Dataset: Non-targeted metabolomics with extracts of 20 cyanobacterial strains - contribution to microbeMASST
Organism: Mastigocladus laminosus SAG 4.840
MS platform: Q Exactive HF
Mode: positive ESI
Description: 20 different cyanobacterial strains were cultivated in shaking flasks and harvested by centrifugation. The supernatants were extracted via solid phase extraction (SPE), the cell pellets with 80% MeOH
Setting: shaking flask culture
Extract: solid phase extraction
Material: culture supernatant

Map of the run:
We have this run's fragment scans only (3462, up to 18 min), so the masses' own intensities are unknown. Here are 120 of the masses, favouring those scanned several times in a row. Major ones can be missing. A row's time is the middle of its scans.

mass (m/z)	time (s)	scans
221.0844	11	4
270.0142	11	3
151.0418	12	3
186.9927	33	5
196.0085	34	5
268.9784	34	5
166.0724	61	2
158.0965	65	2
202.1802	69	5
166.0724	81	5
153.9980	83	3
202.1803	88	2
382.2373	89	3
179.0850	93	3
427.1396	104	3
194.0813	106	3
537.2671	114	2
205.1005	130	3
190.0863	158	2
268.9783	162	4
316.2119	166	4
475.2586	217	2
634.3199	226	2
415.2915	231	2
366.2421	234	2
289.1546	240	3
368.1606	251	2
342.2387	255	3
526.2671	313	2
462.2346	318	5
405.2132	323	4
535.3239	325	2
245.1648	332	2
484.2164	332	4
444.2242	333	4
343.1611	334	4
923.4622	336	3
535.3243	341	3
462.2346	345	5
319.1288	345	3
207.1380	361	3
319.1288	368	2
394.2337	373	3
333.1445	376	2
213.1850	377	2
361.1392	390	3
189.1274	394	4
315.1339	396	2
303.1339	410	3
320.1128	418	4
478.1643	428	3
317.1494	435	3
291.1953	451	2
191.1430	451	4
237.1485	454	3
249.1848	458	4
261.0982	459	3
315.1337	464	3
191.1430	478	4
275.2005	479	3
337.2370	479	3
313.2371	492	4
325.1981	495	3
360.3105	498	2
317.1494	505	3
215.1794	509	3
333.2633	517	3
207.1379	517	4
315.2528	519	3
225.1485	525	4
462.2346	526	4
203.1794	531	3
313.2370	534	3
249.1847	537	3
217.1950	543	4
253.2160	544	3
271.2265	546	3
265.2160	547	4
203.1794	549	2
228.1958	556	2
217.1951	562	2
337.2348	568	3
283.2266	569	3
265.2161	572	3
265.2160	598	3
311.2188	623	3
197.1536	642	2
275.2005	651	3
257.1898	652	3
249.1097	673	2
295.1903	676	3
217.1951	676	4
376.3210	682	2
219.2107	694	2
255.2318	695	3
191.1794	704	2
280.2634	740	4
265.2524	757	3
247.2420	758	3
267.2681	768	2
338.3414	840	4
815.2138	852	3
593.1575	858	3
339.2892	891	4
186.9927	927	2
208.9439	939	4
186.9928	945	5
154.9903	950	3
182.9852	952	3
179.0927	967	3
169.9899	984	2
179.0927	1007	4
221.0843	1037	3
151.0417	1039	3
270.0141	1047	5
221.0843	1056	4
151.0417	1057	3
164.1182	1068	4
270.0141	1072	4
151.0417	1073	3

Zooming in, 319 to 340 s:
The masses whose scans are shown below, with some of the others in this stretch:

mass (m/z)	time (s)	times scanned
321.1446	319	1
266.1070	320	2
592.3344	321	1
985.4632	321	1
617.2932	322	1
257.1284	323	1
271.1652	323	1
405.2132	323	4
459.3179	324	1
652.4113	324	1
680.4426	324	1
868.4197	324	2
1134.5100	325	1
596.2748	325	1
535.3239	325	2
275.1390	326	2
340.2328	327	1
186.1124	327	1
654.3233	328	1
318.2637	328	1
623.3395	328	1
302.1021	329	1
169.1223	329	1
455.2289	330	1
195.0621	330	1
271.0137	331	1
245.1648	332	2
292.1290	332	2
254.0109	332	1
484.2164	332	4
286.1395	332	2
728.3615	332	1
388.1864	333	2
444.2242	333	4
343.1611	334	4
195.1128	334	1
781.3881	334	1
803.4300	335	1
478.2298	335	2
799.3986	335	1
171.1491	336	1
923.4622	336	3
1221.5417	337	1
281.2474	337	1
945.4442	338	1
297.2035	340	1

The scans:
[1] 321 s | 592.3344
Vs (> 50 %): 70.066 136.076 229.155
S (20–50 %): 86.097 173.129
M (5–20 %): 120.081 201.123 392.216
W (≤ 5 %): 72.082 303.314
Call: Tentative composition C29H46N5O8+. Confidence 0.72.
Assigned peaks:
  303.314: C16H39N4O+
  229.155: C11H21N2O3+
  201.123: C9H17N2O3+
  173.129: C8H17N2O2+
  136.076: C8H10NO+
  120.081: C8H10N+
  86.097: C5H12N+
  72.082: C4H10N+
  70.066: C4H8N+
Possible structures for C29H45N5O8 [M+H]+ (probability):
  CC(C)CC(NC(=O)C1CCCN1C(=O)C(Cc1ccc(O)cc1)NC(=O)C(NC(=O)C(N)C(C)O)C(C)C)C(=O)O (in silico), p=0.08
  Gluten exorphin C, CCC(C)C(NC(=O)C1CCCN1C(=O)C(N)Cc1ccc(O)cc1)C(=O)NC(CO)C(=O)NC(CC(C)C)C(=O)O, p=0.06
  CCC(C)C(N)C(=O)NC(CO)C(=O)NC(Cc1ccc(O)cc1)C(=O)N1CCCC1C(=O)NC(CC(C)C)C(=O)O (in silico), p=0.04
  not listed, p=0.82

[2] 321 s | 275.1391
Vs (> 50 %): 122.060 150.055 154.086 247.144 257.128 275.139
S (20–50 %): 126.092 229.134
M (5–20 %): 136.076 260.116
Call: C15H19N2O3+; most likely C15H18N2O3 as [M+H]+. No structure assigned. Confidence 0.82.
Assigned peaks:
  275.139: C15H19N2O3+ precursor
  260.116: C14H16N2O3+•
  257.128: C15H17N2O2+
  247.144: C14H19N2O2+
  229.134: C14H17N2O+
  154.086: C8H12NO2+
  150.055: C8H8NO2+
  136.076: C8H10NO+
  126.092: C7H12NO+
  122.060: C7H8NO+

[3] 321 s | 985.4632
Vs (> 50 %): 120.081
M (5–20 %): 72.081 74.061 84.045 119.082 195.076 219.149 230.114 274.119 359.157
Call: Fragments with one fitting formula: 120.081 C8H10N+, 119.082 C4H11N2O2+, 84.045 C4H6NO+, 74.061 C3H8NO+. Commonly read as 120.081 (phenylalanine immonium), though other structures fit.

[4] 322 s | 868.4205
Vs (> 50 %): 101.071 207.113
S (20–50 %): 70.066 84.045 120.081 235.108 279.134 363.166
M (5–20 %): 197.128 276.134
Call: Fragments with one fitting formula: 120.081 C8H10N+, 101.071 C4H9N2O+, 84.045 C4H6NO+, 70.066 C4H8N+. Commonly read as 120.081 (phenylalanine immonium), 84.045 (glutamate or glutamine fragment), 70.066 (proline immonium), though other structures fit.

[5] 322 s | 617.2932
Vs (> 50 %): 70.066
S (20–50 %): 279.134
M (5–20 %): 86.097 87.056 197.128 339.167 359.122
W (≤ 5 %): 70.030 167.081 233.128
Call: Fragments with one fitting formula: 87.056 C3H7N2O+, 86.097 C5H12N+, 70.066 C4H8N+. Commonly read as 70.066 (proline immonium), though other structures fit.

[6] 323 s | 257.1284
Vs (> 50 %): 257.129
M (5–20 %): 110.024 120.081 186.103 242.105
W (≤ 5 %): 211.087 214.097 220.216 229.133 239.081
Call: Tentative composition C15H17N2O2+. Confidence 0.74.
Assigned peaks:
  257.129: C15H17N2O2+ precursor
  242.105: C14H14N2O2+•
  211.087: C13H11N2O+
  120.081: C8H10N+
  110.024: C5H4NO2+

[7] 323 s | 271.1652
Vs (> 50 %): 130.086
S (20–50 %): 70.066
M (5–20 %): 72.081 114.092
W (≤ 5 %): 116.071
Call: C13H23N2O4+; most likely C13H22N2O4 as [M+H]+. No structure assigned. Confidence 0.87.
Assigned peaks:
  130.086: C6H12NO2+
  116.071: C5H10NO2+
  114.092: C6H12NO+
  72.081: C4H10N+
  70.066: C4H8N+
Possible structures for C13H22N2O4 [M+H]+ (probability):
  COC(=O)C1CCCN1C(=O)C(NC(C)=O)C(C)C, p=0.17
  not listed, p=0.83

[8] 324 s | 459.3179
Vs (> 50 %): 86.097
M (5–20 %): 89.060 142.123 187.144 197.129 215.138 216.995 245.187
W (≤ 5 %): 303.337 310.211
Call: C22H43N4O6+; most likely C22H42N4O6 as [M+H]+. No structure assigned. Confidence 0.95.
Assigned peaks:
  245.187: C12H25N2O3+
  197.129: C10H17N2O2+
  187.144: C9H19N2O2+
  142.123: C8H16NO+
  86.097: C5H12N+

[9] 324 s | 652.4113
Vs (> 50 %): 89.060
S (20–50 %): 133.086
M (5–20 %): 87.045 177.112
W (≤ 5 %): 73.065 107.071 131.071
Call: [M+NH4]+ of C28H58O15. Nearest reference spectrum HO-PEG14-OH, C(CO)OCCOCCOCCOCCOCCOCCOCCOCCOCCOCCOCCOCCOCCO; the fit is partial, so an isomer is as likely.
Assigned peaks:
  177.112: C8H17O4+
  133.086: C6H13O3+
  131.071: C6H11O3+
  89.060: C4H9O2+
  87.045: C4H7O2+
  73.065: C4H9O+

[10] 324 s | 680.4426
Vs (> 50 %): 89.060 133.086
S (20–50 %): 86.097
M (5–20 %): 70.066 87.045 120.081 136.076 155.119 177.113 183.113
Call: Tentative composition C30H66NO15+. Confidence 0.87. Class: Organooxygen compounds.
Assigned peaks:
  177.113: C8H17O4+
  133.086: C6H13O3+
  89.060: C4H9O2+
  87.045: C4H7O2+

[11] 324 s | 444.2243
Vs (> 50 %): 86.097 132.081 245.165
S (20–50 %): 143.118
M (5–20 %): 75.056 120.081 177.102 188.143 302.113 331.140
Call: Tentative composition C22H30N5O5+. Confidence 0.73.
Assigned peaks:
  245.165: C15H21N2O+
  188.143: C13H18N+
  177.102: C10H13N2O+
  143.118: C7H15N2O+
  132.081: C9H10N+
  120.081: C8H10N+
  86.097: C5H12N+
  75.056: C2H7N2O+

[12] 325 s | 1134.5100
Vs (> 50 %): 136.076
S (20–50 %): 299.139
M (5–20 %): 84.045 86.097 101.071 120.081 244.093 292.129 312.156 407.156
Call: Fragments with one fitting formula: 136.076 C8H10NO+, 120.081 C8H10N+, 101.071 C4H9N2O+, 86.097 C5H12N+, 84.045 C4H6NO+. Commonly read as 136.076 (tyrosine immonium), 86.097 (leucine or isoleucine immonium), though other structures fit.

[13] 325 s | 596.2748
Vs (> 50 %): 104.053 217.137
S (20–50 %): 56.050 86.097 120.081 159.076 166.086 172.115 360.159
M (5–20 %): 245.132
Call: C27H42N5O8S+; most likely C27H41N5O8S as [M+H]+. No structure assigned. Confidence 0.99. Class: Carboxylic acids and derivatives.
Assigned peaks:
  360.159: C20H24O6+•
  245.132: C11H21N2O2S+
  217.137: C10H21N2OS+
  172.115: C9H18NS+
  166.086: C9H12NO2+
  159.076: C6H11N2O3+
  120.081: C8H10N+
  104.053: C4H10NS+
  86.097: C5H12N+
  56.050: C3H6N+
Possible structures for C27H41N5O8S [M+H]+ (probability):
  CSCCC(N)C(=O)NC(CC(C)C)C(=O)NC(CC(=O)O)C(=O)NC(C)C(=O)NC(Cc1ccccc1)C(=O)O (in silico), p=0.19
  not listed, p=0.81

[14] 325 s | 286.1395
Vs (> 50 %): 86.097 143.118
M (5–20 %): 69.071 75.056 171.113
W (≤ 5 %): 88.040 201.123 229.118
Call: Tentative composition C12H20N3O5+. Confidence 0.76.
Assigned peaks:
  229.118: C10H17N2O4+
  171.113: C8H15N2O2+
  143.118: C7H15N2O+
  86.097: C5H12N+
  75.056: C2H7N2O+
  69.071: C5H9+

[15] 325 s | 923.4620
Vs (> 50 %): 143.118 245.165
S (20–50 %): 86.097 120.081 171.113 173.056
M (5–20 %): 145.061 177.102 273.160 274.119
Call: Fragments with one fitting formula: 173.056 C6H9N2O4+, 171.113 C8H15N2O2+, 145.061 C5H9N2O3+, 143.118 C7H15N2O+, 120.081 C8H10N+, 86.097 C5H12N+. Commonly read as 120.081 (phenylalanine immonium), 86.097 (leucine or isoleucine immonium), though other structures fit.

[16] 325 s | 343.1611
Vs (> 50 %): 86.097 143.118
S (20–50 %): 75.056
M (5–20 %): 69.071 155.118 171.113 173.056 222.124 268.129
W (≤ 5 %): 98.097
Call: Tentative composition C14H23N4O6+. Confidence 0.64.
Assigned peaks:
  268.129: C12H18N3O4+
  222.124: C11H16N3O2+
  173.056: C6H9N2O4+
  171.113: C8H15N2O2+
  155.118: C8H15N2O+
  143.118: C7H15N2O+
  86.097: C5H12N+
  75.056: C2H7N2O+
  69.071: C5H9+
Possible structures for C14H24N4O7 [M+H-H2O]+ (probability):
  CCC(C)C(NC(=O)CN)C(=O)NC(CC(=O)O)C(=O)NCC(=O)O (in silico), p=0.11
  not listed, p=0.89

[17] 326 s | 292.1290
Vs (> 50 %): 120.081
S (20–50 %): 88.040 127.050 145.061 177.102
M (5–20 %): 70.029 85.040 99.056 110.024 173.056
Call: C14H18N3O4+; most likely C14H17N3O4 as [M+H]+. No structure assigned. Confidence 0.98.
Assigned peaks:
  177.102: C10H13N2O+
  173.056: C6H9N2O4+
  145.061: C5H9N2O3+
  127.050: C5H7N2O2+
  120.081: C8H10N+
  110.024: C5H4NO2+
  99.056: C4H7N2O+
  88.040: C3H6NO2+
  85.040: C3H5N2O+
  70.029: C3H4NO+
Possible structures for C14H17N3O4 [M+H]+ (probability):
  NC(CC(=O)O)C(=O)NCC(=O)N1CCc2ccccc21 (in silico), p=0.21
  not listed, p=0.79

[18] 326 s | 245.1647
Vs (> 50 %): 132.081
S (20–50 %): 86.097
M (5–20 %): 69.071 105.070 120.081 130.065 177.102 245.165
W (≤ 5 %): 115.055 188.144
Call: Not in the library, but it fragments like Praziquanamine (O=C1CNCC2c3ccccc3CCN12) offset by +42.0470 = +C3H6. That gives C15H20N2O ([M+H]+). The scaffold is a hypothesis.
Assigned peaks:
  245.165: C15H21N2O+ precursor
  188.144: C13H18N+
  132.081: C9H10N+
  130.065: C9H8N+
  115.055: C9H7+
  105.070: C8H9+
  86.097: C5H12N+

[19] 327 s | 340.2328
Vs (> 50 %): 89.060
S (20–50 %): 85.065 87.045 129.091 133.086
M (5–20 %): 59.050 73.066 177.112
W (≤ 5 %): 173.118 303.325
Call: [M+NH4]+ of C15H30O7; best candidate, uncertain: C=CCOCCOCCOCCOCCOCCOCCO. Confidence 0.55.
Assigned peaks:
  177.112: C8H17O4+
  173.118: C9H17O3+
  133.086: C6H13O3+
  129.091: C7H13O2+
  89.060: C4H9O2+
  87.045: C4H7O2+
  85.065: C5H9O+
  73.066: C4H9O+
  59.050: C3H7O+
Possible structures for C15H30O7 [M+NH4]+ (probability):
  C=CCOCCOCCOCCOCCOCCOCCO, p=0.55
  C=C(C)OCCOCCOCCOCCOCCOCCO, p=0.04
  not listed, p=0.41

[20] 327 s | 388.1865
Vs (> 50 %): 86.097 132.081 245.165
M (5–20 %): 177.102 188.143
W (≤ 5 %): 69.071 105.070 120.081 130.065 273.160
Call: Formula C20H25N3O5 ([M+H]+), rings plus double bonds: 10. No structure assigned.
Assigned peaks:
  273.160: C16H21N2O2+
  245.165: C15H21N2O+
  188.143: C13H18N+
  177.102: C10H13N2O+
  132.081: C9H10N+
  130.065: C9H8N+
  86.097: C5H12N+
  69.071: C5H9+

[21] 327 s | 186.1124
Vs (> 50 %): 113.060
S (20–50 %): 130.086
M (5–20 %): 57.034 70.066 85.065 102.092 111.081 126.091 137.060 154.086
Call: Composition C9H16NO3+; not identified further. Confidence 0.98.
Assigned peaks:
  154.086: C8H12NO2+
  137.060: C8H9O2+
  130.086: C6H12NO2+
  126.091: C7H12NO+
  113.060: C6H9O2+
  111.081: C7H11O+
  102.092: C5H12NO+
  85.065: C5H9O+
  70.066: C4H8N+
  57.034: C3H5O+

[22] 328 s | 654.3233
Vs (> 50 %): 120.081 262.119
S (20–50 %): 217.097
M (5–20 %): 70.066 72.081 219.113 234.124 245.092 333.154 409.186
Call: Fragments with one fitting formula: 120.081 C8H10N+, 72.081 C4H10N+, 70.066 C4H8N+. Commonly read as 120.081 (phenylalanine immonium), though other structures fit.

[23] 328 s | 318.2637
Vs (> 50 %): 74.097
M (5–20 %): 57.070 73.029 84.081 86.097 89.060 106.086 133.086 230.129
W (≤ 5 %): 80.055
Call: Formula candidates: C17H36NO4+, score 0.79. Under C17H36NO4+: peaks explained: 73.029 C3H5O2+, 57.070 C4H9+.

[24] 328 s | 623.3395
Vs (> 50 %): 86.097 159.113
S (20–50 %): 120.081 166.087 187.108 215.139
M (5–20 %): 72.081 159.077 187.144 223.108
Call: Fragments with one fitting formula: 159.113 C7H15N2O2+, 159.077 C6H11N2O3+, 86.097 C5H12N+, 72.081 C4H10N+. Commonly read as 86.097 (leucine or isoleucine immonium), though other structures fit. Formula candidates: C29H47N6O9+, score 0.20.

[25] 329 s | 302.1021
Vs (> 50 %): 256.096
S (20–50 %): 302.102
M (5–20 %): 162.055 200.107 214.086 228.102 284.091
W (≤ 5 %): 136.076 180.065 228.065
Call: C16H16NO5+; most likely C16H15NO5 as [M+H]+. No structure assigned.

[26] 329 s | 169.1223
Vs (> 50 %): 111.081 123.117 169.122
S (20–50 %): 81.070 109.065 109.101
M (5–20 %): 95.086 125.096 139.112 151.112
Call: Composition C10H17O2+; not identified further. Confidence 1.00.
Assigned peaks:
  169.122: C10H17O2+ precursor
  151.112: C10H15O+
  139.112: C9H15O+
  125.096: C8H13O+
  123.117: C9H15+
  111.081: C7H11O+
  109.101: C8H13+
  109.065: C7H9O+
  95.086: C7H11+
  81.070: C6H9+

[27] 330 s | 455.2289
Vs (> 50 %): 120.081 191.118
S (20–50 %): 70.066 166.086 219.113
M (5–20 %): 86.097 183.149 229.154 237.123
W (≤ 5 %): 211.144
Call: C24H31N4O5+; most likely C24H30N4O5 as [M+H]+. No structure assigned. Confidence 0.96.
Assigned peaks:
  237.123: C12H17N2O3+
  219.113: C12H15N2O2+
  211.144: C11H19N2O2+
  191.118: C11H15N2O+
  183.149: C10H19N2O+
  166.086: C9H12NO2+
  120.081: C8H10N+
  86.097: C5H12N+
  70.066: C4H8N+
Possible structures for C24H30N4O5 [M+H]+ (probability):
  CC(NC(=O)C(N)Cc1ccccc1)C(=O)NC(C)C(=O)NC(Cc1ccccc1)C(=O)O (in silico), p=0.07
  CC(NC(=O)C(Cc1ccccc1)NC(=O)C(C)NC(=O)C(N)Cc1ccccc1)C(=O)O (in silico), p=0.03
  not listed, p=0.90

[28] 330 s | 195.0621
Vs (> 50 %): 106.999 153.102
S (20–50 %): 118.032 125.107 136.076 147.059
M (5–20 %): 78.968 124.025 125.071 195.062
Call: Tentative composition C6H15N2OS2+. This spectrum alone may not be enough to confirm it. Confidence 0.84.
Assigned peaks:
  195.062: C6H15N2OS2+ precursor
  147.059: C5H11N2OS+
  124.025: C3H10NS2+
  118.032: C4H8NOS+
  106.999: C3H7S2+
  78.968: CH3S2+

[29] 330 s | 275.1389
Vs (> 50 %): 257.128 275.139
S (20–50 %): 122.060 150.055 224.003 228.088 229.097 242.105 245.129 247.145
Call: Composition C15H19N2O3+; not identified further. Confidence 0.98.
Assigned peaks:
  275.139: C15H19N2O3+ precursor
  257.128: C15H17N2O2+
  247.145: C14H19N2O2+
  245.129: C14H17N2O2+
  242.105: C14H14N2O2+•
  229.097: C13H13N2O2+
  150.055: C8H8NO2+
  122.060: C7H8NO+

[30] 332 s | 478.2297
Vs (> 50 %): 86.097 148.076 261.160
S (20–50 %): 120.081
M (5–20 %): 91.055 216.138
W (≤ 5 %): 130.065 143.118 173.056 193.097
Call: Fragments with one fitting formula: 148.076 C9H10NO+, 120.081 C8H10N+, 91.055 C7H7+, 86.097 C5H12N+. Commonly read as 120.081 (phenylalanine immonium), 86.097 (leucine or isoleucine immonium), though other structures fit.

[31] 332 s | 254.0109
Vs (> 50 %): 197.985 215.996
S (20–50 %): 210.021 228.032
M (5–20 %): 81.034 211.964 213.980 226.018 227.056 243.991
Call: Likely iron adduct ion: FeC9H12NO4+. Confidence 0.82.

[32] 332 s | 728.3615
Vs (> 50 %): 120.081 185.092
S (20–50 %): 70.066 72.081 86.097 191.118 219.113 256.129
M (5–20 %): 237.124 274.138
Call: Fragments with one fitting formula: 120.081 C8H10N+, 86.097 C5H12N+. Commonly read as 120.081 (phenylalanine immonium), 86.097 (leucine or isoleucine immonium), though other structures fit.

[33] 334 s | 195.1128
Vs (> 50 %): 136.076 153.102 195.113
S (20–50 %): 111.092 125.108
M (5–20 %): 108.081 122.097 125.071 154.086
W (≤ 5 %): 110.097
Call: Composition C10H15N2O2+; not identified further. Confidence 0.95.
Assigned peaks:
  195.113: C10H15N2O2+ precursor
  154.086: C8H12NO2+
  153.102: C8H13N2O+
  136.076: C8H10NO+
  125.108: C7H13N2+
  125.071: C6H9N2O+
  122.097: C8H12N+
  111.092: C6H11N2+
  110.097: C7H12N+
  108.081: C7H10N+

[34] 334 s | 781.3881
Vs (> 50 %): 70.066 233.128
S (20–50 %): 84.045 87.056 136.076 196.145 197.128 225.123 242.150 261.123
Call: C38H53N8O10+; most likely C38H52N8O10 as [M+H]+. No structure assigned. Confidence 0.93.
Assigned peaks:
  261.123: C14H17N2O3+
  242.150: C11H20N3O3+
  233.128: C13H17N2O2+
  225.123: C11H17N2O3+
  197.128: C10H17N2O2+
  196.145: C10H18N3O+
  136.076: C8H10NO+
  87.056: C3H7N2O+
  84.045: C4H6NO+
  70.066: C4H8N+

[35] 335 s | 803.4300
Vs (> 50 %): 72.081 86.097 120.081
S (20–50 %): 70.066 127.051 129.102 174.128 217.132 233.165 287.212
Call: Fragments with one fitting formula: 174.128 C12H16N+, 129.102 C6H13N2O+, 127.051 C5H7N2O2+, 120.081 C8H10N+, 86.097 C5H12N+, 70.066 C4H8N+. Commonly read as 120.081 (phenylalanine immonium), 86.097 (leucine or isoleucine immonium), 70.066 (proline immonium), though other structures fit.

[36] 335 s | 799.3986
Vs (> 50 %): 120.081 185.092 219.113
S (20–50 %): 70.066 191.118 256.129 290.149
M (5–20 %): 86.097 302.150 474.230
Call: Tentative composition C38H55N8O11+. This ion alone may not settle the call. Confidence 0.86.
Assigned peaks:
  474.230: C29H32NO5+
  302.150: C16H20N3O3+
  290.149: C13H18N6O2+•
  256.129: C11H18N3O4+
  219.113: C12H15N2O2+
  191.118: C11H15N2O+
  185.092: C8H13N2O3+
  120.081: C8H10N+
  86.097: C5H12N+
  70.066: C4H8N+

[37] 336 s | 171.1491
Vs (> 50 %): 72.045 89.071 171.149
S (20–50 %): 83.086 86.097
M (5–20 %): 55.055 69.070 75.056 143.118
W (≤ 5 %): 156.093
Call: C9H19N2O+; most likely C9H18N2O as [M+H]+. No structure assigned. Confidence 0.93.
Assigned peaks:
  171.149: C9H19N2O+ precursor
  143.118: C7H15N2O+
  89.071: C3H9N2O+
  86.097: C5H12N+
  83.086: C6H11+
  75.056: C2H7N2O+
  72.045: C3H6NO+
  69.070: C5H9+
  55.055: C4H7+
Possible structures for C9H18N2O [M+H]+ (probability):
  3-Cyclohexyl-1,1-dimethylurea, CN(C)C(=O)NC1CCCCC1, p=0.37
  not listed, p=0.63

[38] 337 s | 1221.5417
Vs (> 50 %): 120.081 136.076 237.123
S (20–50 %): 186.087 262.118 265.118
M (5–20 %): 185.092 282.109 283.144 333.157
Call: Fragments with one fitting formula: 136.076 C8H10NO+, 120.081 C8H10N+. Commonly read as 136.076 (tyrosine immonium), 120.081 (phenylalanine immonium), though other structures fit.

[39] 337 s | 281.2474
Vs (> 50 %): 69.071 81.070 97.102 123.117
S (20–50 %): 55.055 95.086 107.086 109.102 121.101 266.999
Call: Composition C18H33O2+; not identified further. Confidence 1.00. Class: Fatty Acyls.
Assigned peaks:
  123.117: C9H15+
  121.101: C9H13+
  109.102: C8H13+
  107.086: C8H11+
  97.102: C7H13+
  95.086: C7H11+
  81.070: C6H9+
  69.071: C5H9+
  55.055: C4H7+

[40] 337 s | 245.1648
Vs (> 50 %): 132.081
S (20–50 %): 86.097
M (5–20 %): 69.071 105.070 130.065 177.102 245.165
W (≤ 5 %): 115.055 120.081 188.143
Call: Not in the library, but it fragments like Praziquanamine (O=C1CNCC2c3ccccc3CCN12) offset by +42.0470 = +C3H6. So [M+H]+ of C15H20N2O. The scaffold is a hypothesis.
Assigned peaks:
  245.165: C15H21N2O+ precursor
  188.143: C13H18N+
  132.081: C9H10N+
  130.065: C9H8N+
  115.055: C9H7+
  105.070: C8H9+
  86.097: C5H12N+

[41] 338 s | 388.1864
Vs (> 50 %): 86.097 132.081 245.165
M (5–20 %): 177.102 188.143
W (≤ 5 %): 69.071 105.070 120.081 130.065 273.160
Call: Formula only (level 4): ion C20H26N3O5+; adduct uncertain.
Assigned peaks:
  273.160: C16H21N2O2+
  245.165: C15H21N2O+
  188.143: C13H18N+
  177.102: C10H13N2O+
  132.081: C9H10N+
  86.097: C5H12N+

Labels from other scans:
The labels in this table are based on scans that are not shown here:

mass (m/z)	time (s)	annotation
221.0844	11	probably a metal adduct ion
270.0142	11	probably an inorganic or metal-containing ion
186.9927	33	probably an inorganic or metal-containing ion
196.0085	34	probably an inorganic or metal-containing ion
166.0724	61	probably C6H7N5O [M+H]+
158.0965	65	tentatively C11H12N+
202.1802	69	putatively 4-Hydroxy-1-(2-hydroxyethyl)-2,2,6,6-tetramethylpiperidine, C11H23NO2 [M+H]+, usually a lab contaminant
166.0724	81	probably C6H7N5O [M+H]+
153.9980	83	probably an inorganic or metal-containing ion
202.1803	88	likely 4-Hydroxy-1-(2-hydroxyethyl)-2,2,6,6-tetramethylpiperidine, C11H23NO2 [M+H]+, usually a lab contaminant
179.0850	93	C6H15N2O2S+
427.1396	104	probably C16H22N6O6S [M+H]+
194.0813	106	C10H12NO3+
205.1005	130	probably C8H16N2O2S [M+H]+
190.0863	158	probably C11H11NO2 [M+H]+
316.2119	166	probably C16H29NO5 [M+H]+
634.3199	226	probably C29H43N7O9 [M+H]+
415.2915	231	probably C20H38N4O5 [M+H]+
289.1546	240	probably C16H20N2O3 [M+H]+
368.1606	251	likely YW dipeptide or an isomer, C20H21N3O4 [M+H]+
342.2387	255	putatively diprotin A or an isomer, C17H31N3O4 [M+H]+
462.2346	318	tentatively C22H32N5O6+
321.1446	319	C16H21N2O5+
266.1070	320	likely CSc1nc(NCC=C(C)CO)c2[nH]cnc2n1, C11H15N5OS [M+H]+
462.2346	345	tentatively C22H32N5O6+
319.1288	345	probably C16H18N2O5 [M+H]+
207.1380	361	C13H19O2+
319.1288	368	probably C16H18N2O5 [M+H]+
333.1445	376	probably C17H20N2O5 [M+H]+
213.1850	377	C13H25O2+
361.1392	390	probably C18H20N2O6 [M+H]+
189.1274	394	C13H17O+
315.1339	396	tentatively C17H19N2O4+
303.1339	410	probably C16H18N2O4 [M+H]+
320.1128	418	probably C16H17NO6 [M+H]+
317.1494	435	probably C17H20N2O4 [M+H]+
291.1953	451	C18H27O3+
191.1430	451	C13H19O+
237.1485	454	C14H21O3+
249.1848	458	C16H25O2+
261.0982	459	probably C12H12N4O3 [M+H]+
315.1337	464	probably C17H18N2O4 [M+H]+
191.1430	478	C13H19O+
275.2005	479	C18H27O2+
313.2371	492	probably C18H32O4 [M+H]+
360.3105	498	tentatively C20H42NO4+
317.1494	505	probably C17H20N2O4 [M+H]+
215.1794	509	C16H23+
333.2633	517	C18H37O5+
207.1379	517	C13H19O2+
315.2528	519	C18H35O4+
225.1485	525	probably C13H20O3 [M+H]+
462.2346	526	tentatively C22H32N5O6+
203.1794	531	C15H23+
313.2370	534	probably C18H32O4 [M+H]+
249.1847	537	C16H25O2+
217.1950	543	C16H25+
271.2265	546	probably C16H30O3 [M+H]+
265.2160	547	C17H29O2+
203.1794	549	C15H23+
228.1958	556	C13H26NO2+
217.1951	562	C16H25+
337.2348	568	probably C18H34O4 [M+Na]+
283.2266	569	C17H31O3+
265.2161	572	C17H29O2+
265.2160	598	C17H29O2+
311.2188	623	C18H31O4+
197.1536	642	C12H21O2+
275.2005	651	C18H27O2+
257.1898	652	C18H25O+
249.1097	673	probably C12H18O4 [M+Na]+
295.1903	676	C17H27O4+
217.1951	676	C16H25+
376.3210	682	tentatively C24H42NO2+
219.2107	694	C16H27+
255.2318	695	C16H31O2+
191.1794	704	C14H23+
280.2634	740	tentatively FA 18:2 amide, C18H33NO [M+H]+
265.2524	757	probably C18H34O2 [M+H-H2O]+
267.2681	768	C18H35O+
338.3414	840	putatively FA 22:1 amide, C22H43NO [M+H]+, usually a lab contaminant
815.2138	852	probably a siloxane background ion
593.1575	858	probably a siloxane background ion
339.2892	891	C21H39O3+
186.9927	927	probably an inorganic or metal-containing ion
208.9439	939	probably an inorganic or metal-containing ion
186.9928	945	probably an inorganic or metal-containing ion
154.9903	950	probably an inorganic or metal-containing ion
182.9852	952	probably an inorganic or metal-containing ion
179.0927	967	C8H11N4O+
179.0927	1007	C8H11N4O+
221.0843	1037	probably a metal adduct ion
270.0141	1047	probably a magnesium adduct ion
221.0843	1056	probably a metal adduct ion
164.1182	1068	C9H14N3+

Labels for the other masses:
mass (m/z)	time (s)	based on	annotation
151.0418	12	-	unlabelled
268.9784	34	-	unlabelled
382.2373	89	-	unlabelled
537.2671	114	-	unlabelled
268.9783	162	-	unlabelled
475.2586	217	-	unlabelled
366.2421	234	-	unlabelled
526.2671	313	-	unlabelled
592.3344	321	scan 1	tentatively C29H46N5O8+
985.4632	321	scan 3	unlabelled
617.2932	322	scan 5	unlabelled
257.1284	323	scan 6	tentatively C15H17N2O2+
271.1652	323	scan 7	probably C13H22N2O4 [M+H]+
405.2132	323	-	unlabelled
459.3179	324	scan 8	probably C22H42N4O6 [M+H]+
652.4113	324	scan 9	tentatively HO-PEG14-OH or an isomer, C28H58O15 [M+NH4]+, usually a lab contaminant
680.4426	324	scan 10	tentatively C30H66NO15+, in a PEG-type series, so probably a contaminant
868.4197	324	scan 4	unlabelled
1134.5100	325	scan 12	unlabelled
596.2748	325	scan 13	probably C27H41N5O8S [M+H]+
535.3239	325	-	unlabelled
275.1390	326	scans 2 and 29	probably C15H18N2O3 [M+H]+
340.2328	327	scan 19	tentatively C=CCOCCOCCOCCOCCOCCOCCO, C15H30O7 [M+NH4]+, usually a lab contaminant
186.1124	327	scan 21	C9H16NO3+
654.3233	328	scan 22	unlabelled
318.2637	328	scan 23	unlabelled
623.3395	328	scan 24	unlabelled
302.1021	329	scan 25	probably C16H15NO5 [M+H]+
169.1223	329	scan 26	C10H17O2+
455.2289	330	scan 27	probably C24H30N4O5 [M+H]+
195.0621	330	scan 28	tentatively C6H15N2OS2+
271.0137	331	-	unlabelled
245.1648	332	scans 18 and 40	probably C15H20N2O [M+H]+
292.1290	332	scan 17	probably C14H17N3O4 [M+H]+
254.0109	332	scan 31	probably an iron adduct ion
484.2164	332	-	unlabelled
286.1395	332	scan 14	tentatively C12H20N3O5+
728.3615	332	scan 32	unlabelled
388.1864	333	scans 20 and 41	probably C20H25N3O5 [M+H]+
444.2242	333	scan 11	tentatively C22H30N5O5+
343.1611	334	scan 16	tentatively C14H23N4O6+
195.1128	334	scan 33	C10H15N2O2+
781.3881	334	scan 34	probably C38H52N8O10 [M+H]+
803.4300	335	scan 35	unlabelled
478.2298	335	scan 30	unlabelled
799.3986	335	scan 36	tentatively C38H55N8O11+
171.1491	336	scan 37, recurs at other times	probably C9H18N2O [M+H]+ (perhaps background, or a peak's tail)
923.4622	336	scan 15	unlabelled
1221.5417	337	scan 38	unlabelled
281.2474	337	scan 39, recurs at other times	C18H33O2+ (perhaps background, or a peak's tail)
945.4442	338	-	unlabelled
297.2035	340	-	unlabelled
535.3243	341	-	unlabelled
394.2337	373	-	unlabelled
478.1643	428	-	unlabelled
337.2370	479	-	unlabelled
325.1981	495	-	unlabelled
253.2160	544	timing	probably [M+H-H2O]+ of the molecule that gives 271.2265 (C16H30O3)
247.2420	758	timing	probably [M+H-2H2O]+ of the molecule that gives 265.2524 (C18H34O2)
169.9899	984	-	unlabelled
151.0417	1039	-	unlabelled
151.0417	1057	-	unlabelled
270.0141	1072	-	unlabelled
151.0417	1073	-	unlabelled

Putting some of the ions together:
- At 546 s, 2 masses probably come from one molecule, C16H30O3: 271.2265 [M+H]+ and 253.2160 [M+H-H2O]+.
- At 757 s, 2 masses probably come from one molecule, C18H34O2: 265.2524 [M+H-H2O]+ and 247.2420 [M+H-2H2O]+.